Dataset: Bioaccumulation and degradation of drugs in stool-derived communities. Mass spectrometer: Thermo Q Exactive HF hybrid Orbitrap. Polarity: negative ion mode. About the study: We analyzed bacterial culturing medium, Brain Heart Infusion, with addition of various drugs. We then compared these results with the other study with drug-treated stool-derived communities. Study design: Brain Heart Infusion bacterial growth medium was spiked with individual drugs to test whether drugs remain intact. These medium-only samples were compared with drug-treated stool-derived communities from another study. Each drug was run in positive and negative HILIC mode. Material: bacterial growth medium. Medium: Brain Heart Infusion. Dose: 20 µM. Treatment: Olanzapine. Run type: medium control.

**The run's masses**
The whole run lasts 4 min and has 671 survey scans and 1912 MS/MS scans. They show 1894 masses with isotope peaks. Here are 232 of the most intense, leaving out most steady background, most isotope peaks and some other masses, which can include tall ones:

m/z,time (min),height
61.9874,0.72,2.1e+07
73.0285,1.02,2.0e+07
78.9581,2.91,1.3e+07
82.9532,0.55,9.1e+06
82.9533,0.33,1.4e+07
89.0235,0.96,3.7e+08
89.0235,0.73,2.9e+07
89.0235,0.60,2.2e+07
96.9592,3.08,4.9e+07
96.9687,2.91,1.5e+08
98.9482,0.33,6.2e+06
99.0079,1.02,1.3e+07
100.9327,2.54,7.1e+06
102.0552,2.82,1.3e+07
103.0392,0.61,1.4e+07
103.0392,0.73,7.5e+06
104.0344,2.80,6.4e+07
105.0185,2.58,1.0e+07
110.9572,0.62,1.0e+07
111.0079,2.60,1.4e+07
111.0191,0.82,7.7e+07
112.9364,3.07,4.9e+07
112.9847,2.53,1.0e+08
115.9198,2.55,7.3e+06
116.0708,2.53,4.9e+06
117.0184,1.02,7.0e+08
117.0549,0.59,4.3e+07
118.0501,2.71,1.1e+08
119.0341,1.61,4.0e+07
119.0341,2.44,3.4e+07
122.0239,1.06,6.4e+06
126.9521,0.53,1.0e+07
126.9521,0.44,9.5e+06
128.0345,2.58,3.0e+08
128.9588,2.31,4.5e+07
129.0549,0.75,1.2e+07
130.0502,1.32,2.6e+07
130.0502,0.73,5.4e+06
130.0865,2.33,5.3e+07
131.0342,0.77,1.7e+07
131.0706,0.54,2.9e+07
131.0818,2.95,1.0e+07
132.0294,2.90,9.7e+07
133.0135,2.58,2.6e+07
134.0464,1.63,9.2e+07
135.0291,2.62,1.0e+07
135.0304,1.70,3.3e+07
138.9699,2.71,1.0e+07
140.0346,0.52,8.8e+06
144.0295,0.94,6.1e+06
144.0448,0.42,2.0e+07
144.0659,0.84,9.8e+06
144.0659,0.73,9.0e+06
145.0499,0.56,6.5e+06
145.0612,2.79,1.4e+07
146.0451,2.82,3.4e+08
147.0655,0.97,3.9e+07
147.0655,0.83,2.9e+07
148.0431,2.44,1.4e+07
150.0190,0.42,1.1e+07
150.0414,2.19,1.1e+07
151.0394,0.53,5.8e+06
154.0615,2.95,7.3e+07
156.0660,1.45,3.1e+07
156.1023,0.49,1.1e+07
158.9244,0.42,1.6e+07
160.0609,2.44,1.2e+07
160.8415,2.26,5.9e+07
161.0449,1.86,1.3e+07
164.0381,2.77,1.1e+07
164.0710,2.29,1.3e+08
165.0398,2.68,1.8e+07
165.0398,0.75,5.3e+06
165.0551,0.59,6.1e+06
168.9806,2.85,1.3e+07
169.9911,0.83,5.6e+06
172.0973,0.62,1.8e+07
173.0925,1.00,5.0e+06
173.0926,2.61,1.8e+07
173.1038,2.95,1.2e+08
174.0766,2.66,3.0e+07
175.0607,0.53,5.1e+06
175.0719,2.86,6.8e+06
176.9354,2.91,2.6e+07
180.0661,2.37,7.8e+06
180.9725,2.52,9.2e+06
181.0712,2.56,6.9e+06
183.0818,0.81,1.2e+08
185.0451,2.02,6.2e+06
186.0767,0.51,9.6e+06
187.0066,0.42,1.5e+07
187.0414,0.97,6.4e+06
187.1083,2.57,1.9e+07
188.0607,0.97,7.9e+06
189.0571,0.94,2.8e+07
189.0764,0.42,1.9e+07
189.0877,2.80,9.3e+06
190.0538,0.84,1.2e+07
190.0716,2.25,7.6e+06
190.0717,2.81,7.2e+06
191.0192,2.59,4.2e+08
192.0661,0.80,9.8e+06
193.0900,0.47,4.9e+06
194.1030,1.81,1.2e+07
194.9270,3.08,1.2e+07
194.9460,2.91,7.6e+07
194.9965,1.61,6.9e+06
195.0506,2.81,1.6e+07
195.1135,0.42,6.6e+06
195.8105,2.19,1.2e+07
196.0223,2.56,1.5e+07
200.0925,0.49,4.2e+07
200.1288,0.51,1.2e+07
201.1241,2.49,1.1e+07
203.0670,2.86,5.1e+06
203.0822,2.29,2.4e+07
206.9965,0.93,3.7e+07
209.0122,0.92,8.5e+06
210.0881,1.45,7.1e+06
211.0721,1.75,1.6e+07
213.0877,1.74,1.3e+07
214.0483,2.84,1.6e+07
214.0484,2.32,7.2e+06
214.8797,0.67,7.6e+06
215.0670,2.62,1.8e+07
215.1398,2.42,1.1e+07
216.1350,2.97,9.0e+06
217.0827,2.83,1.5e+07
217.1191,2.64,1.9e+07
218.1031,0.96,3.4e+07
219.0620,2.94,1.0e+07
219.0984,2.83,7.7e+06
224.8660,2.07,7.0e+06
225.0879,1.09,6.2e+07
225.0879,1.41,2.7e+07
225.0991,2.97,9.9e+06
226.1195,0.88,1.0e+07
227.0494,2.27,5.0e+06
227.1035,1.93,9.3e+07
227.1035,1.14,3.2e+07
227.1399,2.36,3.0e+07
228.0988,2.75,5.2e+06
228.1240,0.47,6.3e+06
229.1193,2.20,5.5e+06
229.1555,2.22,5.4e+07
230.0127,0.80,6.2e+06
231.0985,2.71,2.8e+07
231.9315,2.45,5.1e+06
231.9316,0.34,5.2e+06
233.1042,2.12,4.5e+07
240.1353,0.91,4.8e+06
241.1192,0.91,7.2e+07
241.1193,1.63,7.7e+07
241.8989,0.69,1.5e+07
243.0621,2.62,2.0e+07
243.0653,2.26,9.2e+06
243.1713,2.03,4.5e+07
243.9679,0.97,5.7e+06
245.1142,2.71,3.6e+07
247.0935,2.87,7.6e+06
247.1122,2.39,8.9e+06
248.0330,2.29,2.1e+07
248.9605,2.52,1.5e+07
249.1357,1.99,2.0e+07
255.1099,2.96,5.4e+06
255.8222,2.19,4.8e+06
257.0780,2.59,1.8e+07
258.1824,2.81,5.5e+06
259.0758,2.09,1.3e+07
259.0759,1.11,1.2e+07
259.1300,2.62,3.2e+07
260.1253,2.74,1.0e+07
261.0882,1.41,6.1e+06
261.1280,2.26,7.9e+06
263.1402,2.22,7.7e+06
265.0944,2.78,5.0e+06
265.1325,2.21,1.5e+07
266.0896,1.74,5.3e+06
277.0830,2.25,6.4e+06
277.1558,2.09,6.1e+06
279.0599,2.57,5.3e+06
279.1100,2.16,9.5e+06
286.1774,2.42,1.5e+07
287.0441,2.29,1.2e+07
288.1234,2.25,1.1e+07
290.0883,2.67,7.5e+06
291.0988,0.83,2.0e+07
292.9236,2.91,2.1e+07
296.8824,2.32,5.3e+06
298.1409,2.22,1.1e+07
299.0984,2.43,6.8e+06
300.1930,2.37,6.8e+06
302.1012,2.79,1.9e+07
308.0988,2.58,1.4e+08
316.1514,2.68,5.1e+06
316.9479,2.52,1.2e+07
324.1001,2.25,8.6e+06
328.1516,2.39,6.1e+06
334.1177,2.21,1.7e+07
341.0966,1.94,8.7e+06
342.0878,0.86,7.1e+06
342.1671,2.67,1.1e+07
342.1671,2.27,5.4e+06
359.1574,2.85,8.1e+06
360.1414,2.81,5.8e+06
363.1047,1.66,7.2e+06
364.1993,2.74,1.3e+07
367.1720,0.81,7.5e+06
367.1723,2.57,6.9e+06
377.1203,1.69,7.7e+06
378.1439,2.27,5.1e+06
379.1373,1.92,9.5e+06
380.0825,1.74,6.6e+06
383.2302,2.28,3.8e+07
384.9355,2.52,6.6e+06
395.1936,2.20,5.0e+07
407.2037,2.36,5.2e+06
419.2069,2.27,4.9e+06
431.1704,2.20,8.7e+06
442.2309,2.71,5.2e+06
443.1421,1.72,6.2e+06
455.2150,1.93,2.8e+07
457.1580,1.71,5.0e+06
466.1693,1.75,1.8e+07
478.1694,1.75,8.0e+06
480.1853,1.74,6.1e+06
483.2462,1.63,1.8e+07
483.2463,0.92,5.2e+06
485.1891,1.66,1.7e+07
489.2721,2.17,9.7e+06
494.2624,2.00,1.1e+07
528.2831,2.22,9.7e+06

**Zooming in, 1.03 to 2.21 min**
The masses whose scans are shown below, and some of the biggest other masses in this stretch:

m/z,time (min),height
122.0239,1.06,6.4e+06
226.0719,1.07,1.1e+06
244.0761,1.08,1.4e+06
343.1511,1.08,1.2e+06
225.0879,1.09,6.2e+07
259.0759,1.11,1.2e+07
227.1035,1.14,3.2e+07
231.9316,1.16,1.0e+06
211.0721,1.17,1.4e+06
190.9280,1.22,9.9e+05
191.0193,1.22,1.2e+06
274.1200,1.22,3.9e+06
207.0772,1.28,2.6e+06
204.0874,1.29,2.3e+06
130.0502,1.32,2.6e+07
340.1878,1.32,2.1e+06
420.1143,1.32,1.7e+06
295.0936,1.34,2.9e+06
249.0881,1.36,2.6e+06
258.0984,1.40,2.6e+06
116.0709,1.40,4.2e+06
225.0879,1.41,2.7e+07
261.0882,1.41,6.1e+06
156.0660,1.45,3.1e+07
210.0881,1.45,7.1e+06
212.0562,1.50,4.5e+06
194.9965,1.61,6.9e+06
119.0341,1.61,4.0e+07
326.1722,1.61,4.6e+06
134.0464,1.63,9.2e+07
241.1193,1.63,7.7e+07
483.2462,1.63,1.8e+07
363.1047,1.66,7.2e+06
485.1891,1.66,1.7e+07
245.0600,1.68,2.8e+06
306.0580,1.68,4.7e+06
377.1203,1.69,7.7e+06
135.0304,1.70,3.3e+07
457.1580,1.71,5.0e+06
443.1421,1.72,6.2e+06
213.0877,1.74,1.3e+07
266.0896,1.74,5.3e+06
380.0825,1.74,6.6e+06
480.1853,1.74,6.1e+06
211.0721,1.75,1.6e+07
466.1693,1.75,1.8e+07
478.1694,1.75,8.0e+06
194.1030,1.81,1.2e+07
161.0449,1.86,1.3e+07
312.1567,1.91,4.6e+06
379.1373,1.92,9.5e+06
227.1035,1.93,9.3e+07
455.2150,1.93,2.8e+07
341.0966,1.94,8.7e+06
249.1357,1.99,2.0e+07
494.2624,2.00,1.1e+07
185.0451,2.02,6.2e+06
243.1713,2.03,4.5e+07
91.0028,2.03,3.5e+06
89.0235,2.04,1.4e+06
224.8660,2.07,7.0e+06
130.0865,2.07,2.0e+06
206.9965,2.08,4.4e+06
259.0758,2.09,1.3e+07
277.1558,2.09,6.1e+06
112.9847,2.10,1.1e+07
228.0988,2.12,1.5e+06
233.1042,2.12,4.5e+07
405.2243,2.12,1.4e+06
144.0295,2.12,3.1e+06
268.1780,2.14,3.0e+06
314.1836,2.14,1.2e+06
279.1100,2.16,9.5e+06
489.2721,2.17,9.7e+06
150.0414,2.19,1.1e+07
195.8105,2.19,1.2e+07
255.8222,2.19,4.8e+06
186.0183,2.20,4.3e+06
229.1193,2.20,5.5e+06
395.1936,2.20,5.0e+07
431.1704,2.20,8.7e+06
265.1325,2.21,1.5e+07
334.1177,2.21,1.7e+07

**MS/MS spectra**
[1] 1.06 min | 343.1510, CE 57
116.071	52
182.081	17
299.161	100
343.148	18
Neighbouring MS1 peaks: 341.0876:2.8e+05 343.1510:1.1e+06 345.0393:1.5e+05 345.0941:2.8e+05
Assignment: Neutral losses: CO2 to 299.161. Ion formula probably C15H23N2O7-.

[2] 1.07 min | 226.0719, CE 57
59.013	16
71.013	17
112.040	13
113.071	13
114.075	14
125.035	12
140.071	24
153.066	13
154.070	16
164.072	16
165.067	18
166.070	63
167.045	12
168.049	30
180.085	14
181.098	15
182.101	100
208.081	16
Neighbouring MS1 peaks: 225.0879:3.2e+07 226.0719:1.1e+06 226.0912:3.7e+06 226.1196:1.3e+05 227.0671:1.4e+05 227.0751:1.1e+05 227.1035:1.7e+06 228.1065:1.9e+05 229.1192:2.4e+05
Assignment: Ion formula probably C10H12NO5-. Another ion of the same compound would help confirm this. The spectrum may be mixed.

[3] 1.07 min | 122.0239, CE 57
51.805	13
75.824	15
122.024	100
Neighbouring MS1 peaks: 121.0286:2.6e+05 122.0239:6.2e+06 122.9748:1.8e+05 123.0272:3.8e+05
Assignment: Ion formula probably C6H4NO2-. A better scan would help confirm this.

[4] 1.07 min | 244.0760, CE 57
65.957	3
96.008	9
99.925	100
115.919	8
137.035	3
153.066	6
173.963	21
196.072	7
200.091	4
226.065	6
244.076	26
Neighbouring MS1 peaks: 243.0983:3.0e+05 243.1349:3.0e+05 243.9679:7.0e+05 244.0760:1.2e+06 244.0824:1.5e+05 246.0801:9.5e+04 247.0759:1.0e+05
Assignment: C9H14N3O3S-; most likely C9H15N3O3S as [M-H]-. No structure assigned. Some main peaks are unassigned, so the spectrum may be mixed.

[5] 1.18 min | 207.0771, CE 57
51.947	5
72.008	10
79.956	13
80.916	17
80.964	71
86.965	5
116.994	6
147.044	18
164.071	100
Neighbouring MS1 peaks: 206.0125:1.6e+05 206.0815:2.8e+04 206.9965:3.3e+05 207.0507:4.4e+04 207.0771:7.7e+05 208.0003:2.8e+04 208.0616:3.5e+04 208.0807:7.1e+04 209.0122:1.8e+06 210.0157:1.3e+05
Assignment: Neutral losses: HNCO to 164.071. [M-H]- of C10H12N2O3, probably N-carbamoylphenylalanine, NC(=O)NC(Cc1ccccc1)C(=O)O. Class: Carboxylic acids and derivatives.
Chance of each structure for C10H12N2O3 [M-H]-:
N-carbamoylphenylalanine, NC(=O)NC(Cc1ccccc1)C(=O)O: 76%
not listed: 24%

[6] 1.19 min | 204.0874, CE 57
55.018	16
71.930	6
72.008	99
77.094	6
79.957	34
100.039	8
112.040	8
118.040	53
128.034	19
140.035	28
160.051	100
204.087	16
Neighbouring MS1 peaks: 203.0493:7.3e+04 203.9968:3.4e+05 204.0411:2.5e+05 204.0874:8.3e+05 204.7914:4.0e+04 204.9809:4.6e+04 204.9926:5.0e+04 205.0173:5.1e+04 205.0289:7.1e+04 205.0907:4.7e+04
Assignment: The ion is C8H14NO5-.

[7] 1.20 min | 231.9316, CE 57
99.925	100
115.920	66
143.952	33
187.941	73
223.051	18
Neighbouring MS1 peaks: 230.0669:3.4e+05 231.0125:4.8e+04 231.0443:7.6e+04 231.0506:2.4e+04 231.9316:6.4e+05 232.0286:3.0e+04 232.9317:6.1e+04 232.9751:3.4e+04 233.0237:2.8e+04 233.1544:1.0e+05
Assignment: Reads as inorganic or metal-containing ion.

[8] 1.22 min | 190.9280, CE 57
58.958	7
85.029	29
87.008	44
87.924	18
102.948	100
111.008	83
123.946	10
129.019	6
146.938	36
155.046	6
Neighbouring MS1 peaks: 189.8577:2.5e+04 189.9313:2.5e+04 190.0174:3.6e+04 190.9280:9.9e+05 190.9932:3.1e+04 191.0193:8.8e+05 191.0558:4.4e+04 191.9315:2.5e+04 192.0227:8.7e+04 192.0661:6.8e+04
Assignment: Reads as inorganic or metal-containing ion. The spectrum may be mixed.

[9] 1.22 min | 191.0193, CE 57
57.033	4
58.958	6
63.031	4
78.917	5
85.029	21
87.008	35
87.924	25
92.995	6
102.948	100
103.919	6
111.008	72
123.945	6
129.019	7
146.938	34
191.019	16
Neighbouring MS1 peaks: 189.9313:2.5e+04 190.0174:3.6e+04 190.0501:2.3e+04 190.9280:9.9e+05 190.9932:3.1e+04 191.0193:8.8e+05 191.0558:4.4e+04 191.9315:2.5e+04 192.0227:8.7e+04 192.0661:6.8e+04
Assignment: C6H8O7, seen as [M-H]-; assigned to Citric acid, O=C(O)CC(O)(CC(=O)O)C(=O)O. Some main peaks are unassigned, so the spectrum may be mixed. The spectrum may be mixed.

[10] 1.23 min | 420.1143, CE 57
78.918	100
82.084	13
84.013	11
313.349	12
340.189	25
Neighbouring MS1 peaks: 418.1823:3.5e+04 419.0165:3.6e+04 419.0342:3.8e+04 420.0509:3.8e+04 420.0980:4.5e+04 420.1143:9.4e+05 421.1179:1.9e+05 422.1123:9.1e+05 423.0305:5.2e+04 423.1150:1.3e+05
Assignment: Ion formula probably C17H23BrN7O-. A better scan would help confirm this.

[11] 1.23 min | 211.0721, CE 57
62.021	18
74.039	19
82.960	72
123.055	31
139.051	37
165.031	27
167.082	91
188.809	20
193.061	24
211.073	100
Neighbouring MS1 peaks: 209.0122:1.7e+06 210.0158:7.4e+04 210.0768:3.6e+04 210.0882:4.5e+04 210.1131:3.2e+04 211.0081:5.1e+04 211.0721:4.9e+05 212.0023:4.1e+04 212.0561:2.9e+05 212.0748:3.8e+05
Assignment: Neutral losses: H2O to 193.061, CO2 to 167.082.

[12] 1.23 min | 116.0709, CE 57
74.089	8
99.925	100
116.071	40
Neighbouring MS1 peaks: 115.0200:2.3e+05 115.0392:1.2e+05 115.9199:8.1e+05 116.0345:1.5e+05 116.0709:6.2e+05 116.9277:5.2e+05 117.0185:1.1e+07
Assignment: The ion is C5H10NO2-. A better scan would help confirm this. The spectrum may be mixed.

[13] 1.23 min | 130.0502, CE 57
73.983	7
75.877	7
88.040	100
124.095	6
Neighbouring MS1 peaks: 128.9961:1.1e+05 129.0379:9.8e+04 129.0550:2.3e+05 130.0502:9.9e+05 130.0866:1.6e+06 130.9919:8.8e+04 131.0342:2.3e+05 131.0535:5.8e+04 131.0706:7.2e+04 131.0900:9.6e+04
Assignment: Neutral losses: C2H2O to 88.040. C5H8NO3-; most likely C5H9NO3 as [M-H]-. No structure assigned. The spectrum may be mixed.
Chance of each structure for C5H9NO3 [M-H]-:
N-acetylalanine, CC(=O)NC(C)C(=O)O: 41%
2-(1-hydroxyethenylamino)propanoic acid, C=C(O)NC(C)C(=O)O: 15%
N-Acetyl-beta-alanine, CC(=O)NCCC(=O)O: 9%
not listed: 35%

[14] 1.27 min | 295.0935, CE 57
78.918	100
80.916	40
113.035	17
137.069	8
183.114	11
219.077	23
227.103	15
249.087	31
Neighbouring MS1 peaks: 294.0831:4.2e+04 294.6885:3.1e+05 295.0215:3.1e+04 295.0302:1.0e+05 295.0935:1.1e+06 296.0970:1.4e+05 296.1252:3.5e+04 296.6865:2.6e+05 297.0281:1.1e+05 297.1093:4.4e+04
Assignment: Neutral losses: CH2O2 to 249.087. Ion formula probably C13H15N2O6-.

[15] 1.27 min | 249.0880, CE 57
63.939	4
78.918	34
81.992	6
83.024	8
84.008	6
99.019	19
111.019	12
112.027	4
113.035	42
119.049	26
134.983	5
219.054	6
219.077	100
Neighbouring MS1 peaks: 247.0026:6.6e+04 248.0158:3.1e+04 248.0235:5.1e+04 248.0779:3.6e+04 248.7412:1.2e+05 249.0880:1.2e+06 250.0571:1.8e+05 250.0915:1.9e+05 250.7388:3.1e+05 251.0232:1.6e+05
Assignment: Neutral losses: CH2O to 219.077. [M-H]- of C12H14N2O4; probably Cyclo-(D-seryl-tyrosyl), O=C1NC(Cc2ccc(O)cc2)C(=O)NC1CO or a near isomer. Class: Carboxylic acids and derivatives.

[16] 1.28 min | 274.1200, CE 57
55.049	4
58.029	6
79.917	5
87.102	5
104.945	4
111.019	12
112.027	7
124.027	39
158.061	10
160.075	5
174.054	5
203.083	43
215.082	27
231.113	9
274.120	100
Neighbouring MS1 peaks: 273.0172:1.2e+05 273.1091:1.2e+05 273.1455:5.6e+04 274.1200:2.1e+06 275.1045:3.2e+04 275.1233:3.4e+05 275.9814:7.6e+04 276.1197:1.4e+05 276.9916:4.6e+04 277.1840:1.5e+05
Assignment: Neutral losses: HNCO to 231.113. [M-H]- of C14H17N3O3; probably Cyclo(S-Phe-S-Gln), NC(=O)CCC1NC(=O)C(Cc2ccccc2)NC1=O or a near isomer. Class: Carboxylic acids and derivatives.

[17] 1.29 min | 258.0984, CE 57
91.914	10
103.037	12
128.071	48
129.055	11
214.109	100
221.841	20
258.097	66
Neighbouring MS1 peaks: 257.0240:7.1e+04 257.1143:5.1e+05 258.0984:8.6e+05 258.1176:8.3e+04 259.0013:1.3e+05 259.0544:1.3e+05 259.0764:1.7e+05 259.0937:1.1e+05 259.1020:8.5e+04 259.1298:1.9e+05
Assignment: Neutral losses: CO2 to 214.109, C5H7NO3 to 129.055. Ion formula probably C11H16NO6-. A better scan would help confirm this.

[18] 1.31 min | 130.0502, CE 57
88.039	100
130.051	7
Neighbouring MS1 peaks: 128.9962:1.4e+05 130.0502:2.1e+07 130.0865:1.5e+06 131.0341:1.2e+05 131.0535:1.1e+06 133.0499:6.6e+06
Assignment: The ion is C5H8NO3-.
Chance of each structure for C5H9NO3 [M-H]-:
N-acetylalanine, CC(=O)NC(C)C(=O)O: 21%
not listed: 79%

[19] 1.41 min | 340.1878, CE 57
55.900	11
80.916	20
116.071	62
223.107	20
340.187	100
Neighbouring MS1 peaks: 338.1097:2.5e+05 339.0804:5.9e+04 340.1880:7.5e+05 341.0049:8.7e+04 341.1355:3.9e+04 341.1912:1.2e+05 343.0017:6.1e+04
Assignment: Elutes with scan 10, which has this ion among its fragments, so it may be a piece broken off in the ion source. From this scan alone: Ion formula probably C16H26N3O5-.

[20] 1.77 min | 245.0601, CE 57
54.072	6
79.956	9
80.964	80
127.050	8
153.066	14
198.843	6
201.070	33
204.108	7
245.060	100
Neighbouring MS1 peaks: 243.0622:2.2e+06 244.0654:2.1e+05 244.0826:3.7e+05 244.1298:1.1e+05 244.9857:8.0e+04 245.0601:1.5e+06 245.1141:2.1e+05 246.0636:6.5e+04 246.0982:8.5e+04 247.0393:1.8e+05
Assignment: Ion C9H13N2O4S-; neutral C9H14N2O4S, RDBE 4; structure open.

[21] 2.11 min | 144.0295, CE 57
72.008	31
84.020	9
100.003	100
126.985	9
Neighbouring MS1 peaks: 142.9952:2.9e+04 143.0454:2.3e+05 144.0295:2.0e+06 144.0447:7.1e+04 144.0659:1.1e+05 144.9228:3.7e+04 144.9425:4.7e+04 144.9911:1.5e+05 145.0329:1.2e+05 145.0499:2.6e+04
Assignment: C5H6NO4-; most likely C5H7NO4 as [M-H]-. No structure assigned.
Chance of each structure for C5H7NO4 [M-H]-:
4,6-dihydroxypiperidine-2,3-dione, O=C1NC(O)CC(O)C1=O: 14%
not listed: 86%

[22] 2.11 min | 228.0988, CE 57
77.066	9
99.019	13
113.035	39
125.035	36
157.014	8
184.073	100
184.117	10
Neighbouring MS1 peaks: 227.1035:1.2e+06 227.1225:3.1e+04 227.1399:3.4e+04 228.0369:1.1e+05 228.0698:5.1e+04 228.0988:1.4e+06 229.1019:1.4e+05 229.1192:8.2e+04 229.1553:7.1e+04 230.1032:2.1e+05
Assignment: C9H14N3O4-; most likely C9H15N3O4 as [M-H]-. No structure assigned.

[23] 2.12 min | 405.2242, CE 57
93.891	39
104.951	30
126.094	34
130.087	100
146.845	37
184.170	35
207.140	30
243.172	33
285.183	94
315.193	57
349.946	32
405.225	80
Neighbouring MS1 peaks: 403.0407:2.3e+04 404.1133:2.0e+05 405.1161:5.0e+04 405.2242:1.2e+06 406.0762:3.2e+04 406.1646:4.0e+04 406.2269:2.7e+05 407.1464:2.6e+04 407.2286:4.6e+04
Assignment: Neutral losses: C6H10O5 to 243.172. Ion formula probably C18H33N2O8-. A better scan would help confirm this.

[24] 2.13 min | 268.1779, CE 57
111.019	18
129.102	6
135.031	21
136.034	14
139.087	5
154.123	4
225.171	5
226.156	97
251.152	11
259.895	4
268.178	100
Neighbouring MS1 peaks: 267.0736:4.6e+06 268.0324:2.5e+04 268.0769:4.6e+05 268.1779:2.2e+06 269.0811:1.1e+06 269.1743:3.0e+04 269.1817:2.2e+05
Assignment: C12H22N5O2-; most likely C12H23N5O2 as [M-H]-. No structure assigned. Class: Carboxylic acids and derivatives.
Chance of each structure for C12H23N5O2 [M-H]-:
cyclo(L-Leu-Arg), CC(C)CC1NC(=O)C(CCCNC(=N)N)NC1=O: 31%
CCC(C)C1NC(=O)C(CCCNC(=N)N)NC1=O (in silico): 4%
not listed: 65%

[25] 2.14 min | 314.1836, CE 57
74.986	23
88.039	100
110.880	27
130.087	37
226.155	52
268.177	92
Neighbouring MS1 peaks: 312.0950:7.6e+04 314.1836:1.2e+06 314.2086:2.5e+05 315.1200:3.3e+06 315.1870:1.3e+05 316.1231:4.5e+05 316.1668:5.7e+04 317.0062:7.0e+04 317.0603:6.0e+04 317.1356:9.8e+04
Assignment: Appears at about the same time as scan 24, and the two masses fit one molecule, C12H23N5O2, as [M-H]- there and [M+HCOO]- here. The ion is then C13H24N5O4-.

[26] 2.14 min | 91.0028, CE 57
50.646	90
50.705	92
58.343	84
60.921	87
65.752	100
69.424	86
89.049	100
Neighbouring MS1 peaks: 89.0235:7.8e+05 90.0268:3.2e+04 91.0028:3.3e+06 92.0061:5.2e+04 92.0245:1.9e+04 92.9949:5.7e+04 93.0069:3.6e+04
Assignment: Reads as inorganic or metal-containing ion. A better scan would help confirm this.

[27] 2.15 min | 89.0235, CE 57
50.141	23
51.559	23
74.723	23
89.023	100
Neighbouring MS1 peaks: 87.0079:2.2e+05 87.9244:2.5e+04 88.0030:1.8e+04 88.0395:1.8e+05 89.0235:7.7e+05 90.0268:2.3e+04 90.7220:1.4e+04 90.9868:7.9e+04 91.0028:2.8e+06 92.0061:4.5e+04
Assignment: The ion is C3H5O3-. A better scan would help confirm this.

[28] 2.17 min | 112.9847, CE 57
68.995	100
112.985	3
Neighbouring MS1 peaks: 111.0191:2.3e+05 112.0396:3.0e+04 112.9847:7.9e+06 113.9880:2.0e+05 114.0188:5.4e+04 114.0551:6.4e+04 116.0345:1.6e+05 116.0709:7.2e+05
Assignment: Neutral losses: CO2 to 68.995. [M-H]- of C2HF3O2, probably Trifluoroacetic acid, O=C(O)C(F)(F)F. Class: Carboxylic acids and derivatives.
Chance of each structure for C2HF3O2 [M-H]-:
Trifluoroacetic acid, O=C(O)C(F)(F)F: 77%
not listed: 23%

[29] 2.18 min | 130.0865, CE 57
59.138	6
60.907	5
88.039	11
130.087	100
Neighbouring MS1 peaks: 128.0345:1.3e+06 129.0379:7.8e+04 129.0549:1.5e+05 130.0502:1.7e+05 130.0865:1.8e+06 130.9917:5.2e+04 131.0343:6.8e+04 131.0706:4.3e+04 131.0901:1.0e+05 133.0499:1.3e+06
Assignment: Neutral losses: C3H6 to 88.039. The ion is C6H12NO2-. A better scan would help confirm this.

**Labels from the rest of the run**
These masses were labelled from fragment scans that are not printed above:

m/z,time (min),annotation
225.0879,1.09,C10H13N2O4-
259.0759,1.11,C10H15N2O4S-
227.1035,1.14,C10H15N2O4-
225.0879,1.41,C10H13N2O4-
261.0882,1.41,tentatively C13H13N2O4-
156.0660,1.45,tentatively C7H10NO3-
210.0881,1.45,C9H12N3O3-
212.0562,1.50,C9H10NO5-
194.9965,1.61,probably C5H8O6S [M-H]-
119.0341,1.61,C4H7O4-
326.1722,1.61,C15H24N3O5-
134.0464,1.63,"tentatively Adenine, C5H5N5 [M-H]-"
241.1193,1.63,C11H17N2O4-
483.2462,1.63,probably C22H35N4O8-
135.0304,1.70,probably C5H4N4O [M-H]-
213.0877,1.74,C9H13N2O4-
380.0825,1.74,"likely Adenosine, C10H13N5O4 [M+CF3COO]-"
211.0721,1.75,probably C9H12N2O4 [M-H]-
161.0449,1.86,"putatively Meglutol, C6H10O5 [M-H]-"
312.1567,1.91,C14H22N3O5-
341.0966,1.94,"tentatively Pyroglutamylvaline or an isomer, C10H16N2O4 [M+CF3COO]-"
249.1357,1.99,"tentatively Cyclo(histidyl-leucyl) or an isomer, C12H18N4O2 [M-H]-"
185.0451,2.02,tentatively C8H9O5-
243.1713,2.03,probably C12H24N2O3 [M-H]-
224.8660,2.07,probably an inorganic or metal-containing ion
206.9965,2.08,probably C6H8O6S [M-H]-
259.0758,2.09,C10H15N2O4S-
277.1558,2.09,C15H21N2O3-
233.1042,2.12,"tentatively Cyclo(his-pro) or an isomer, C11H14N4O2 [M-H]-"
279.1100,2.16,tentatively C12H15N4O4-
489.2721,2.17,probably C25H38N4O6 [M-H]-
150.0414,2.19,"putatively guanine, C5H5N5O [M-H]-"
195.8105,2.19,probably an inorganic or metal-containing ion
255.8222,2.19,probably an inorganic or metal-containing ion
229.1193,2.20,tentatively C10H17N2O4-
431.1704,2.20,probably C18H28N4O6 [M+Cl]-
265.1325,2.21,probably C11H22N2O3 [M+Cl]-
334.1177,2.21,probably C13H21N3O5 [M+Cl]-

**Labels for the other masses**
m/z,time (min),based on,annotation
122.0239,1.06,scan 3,tentatively C6H4NO2-
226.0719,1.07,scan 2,tentatively C10H12NO5- (the spectrum may be mixed)
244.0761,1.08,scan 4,probably C9H15N3O3S [M-H]- (the spectrum may be mixed)
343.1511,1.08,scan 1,tentatively C15H23N2O7-
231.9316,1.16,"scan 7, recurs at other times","probably an inorganic or metal-containing ion (perhaps background, or a peak's tail)"
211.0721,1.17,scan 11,unknown
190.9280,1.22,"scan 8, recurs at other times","probably an inorganic or metal-containing ion (perhaps background, or a peak's tail)"
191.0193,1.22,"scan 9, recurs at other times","likely Citric acid, C6H8O7 [M-H]- (the spectrum may be mixed) (perhaps background, or a peak's tail)"
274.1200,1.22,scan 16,"likely Cyclo(S-Phe-S-Gln) or an isomer, C14H17N3O3 [M-H]-"
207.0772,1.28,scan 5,"likely N-carbamoylphenylalanine, C10H12N2O3 [M-H]-"
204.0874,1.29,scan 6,probably C8H14NO5-
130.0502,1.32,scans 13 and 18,probably C5H9NO3 [M-H]- (the spectrum may be mixed)
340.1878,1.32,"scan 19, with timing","C16H26N3O5-, probably an in-source fragment of the molecule that gives 420.1143 (tentatively C17H23BrN7O-)"
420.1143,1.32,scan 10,tentatively C17H23BrN7O-
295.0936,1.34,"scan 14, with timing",probably [M+HCOO]- of the molecule that gives 249.0881 (likely Cyclo-(D-seryl-tyrosyl) or an isomer)
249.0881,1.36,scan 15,"likely Cyclo-(D-seryl-tyrosyl) or an isomer, C12H14N2O4 [M-H]-"
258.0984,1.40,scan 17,tentatively C11H16NO6-
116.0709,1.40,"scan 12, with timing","C5H10NO2-, probably an in-source fragment of the molecule that gives 340.1878 (tentatively C16H26N3O5-)"
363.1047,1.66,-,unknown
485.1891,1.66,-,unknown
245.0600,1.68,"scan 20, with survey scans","probably an isotope peak of 243.0621, and not the ion that its scan alone suggests"
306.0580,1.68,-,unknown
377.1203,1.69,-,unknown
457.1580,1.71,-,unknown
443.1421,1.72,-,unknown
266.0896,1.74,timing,probably [M-H]- of the molecule that gives 380.0825 (likely Adenosine)
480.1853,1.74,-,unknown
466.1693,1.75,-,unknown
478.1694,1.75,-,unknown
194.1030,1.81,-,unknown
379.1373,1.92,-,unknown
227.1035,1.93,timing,probably [M-H]- of the molecule that gives 341.0966 (tentatively Pyroglutamylvaline or an isomer)
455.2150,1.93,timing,probably [2M-H]- of the molecule that gives 341.0966 (tentatively Pyroglutamylvaline or an isomer)
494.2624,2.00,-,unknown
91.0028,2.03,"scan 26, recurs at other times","probably an inorganic or metal-containing ion (perhaps background, or a peak's tail)"
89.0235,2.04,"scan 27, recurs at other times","probably C3H5O3- (perhaps background, or a peak's tail)"
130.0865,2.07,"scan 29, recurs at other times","probably C6H12NO2- (perhaps background, or a peak's tail)"
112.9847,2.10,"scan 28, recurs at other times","likely Trifluoroacetic acid, C2HF3O2 [M-H]-, usually a lab contaminant (perhaps background, or a peak's tail)"
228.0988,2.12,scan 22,probably C9H15N3O4 [M-H]-
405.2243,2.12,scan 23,tentatively C18H33N2O8-
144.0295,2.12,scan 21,probably C5H7NO4 [M-H]-
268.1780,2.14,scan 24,probably C12H23N5O2 [M-H]-
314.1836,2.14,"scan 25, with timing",probably [M+HCOO]- of the molecule that gives 268.1780 (C12H23N5O2)
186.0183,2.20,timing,probably [M+Cl]- of the molecule that gives 150.0414 (putatively guanine)
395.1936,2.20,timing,probably [M-H]- of the molecule that gives 431.1704 (C18H28N4O6)

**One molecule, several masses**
- At 1.36 min, 2 masses probably come from one molecule, likely Cyclo-(D-seryl-tyrosyl) or an isomer (C12H14N2O4): 249.0881 [M-H]- and 295.0936 [M+HCOO]-.
- At 1.74 min, 2 masses probably come from one molecule, likely Adenosine (C10H13N5O4): 380.0825 [M+CF3COO]- and 266.0896 [M-H]-.
- At 1.94 min, 3 masses probably come from one molecule, tentatively Pyroglutamylvaline or an isomer (C10H16N2O4): 341.0966 [M+CF3COO]-, 227.1035 [M-H]- and 455.2150 [2M-H]-.
- At 2.14 min, 2 masses probably come from one molecule, C12H23N5O2: 268.1780 [M-H]- and 314.1836 [M+HCOO]-.
- At 2.19 min, 2 masses probably come from one molecule, putatively guanine (C5H5N5O): 150.0414 [M-H]- and 186.0183 [M+Cl]-.
- At 2.20 min, 2 masses probably come from one molecule, C18H28N4O6: 431.1704 [M+Cl]- and 395.1936 [M-H]-.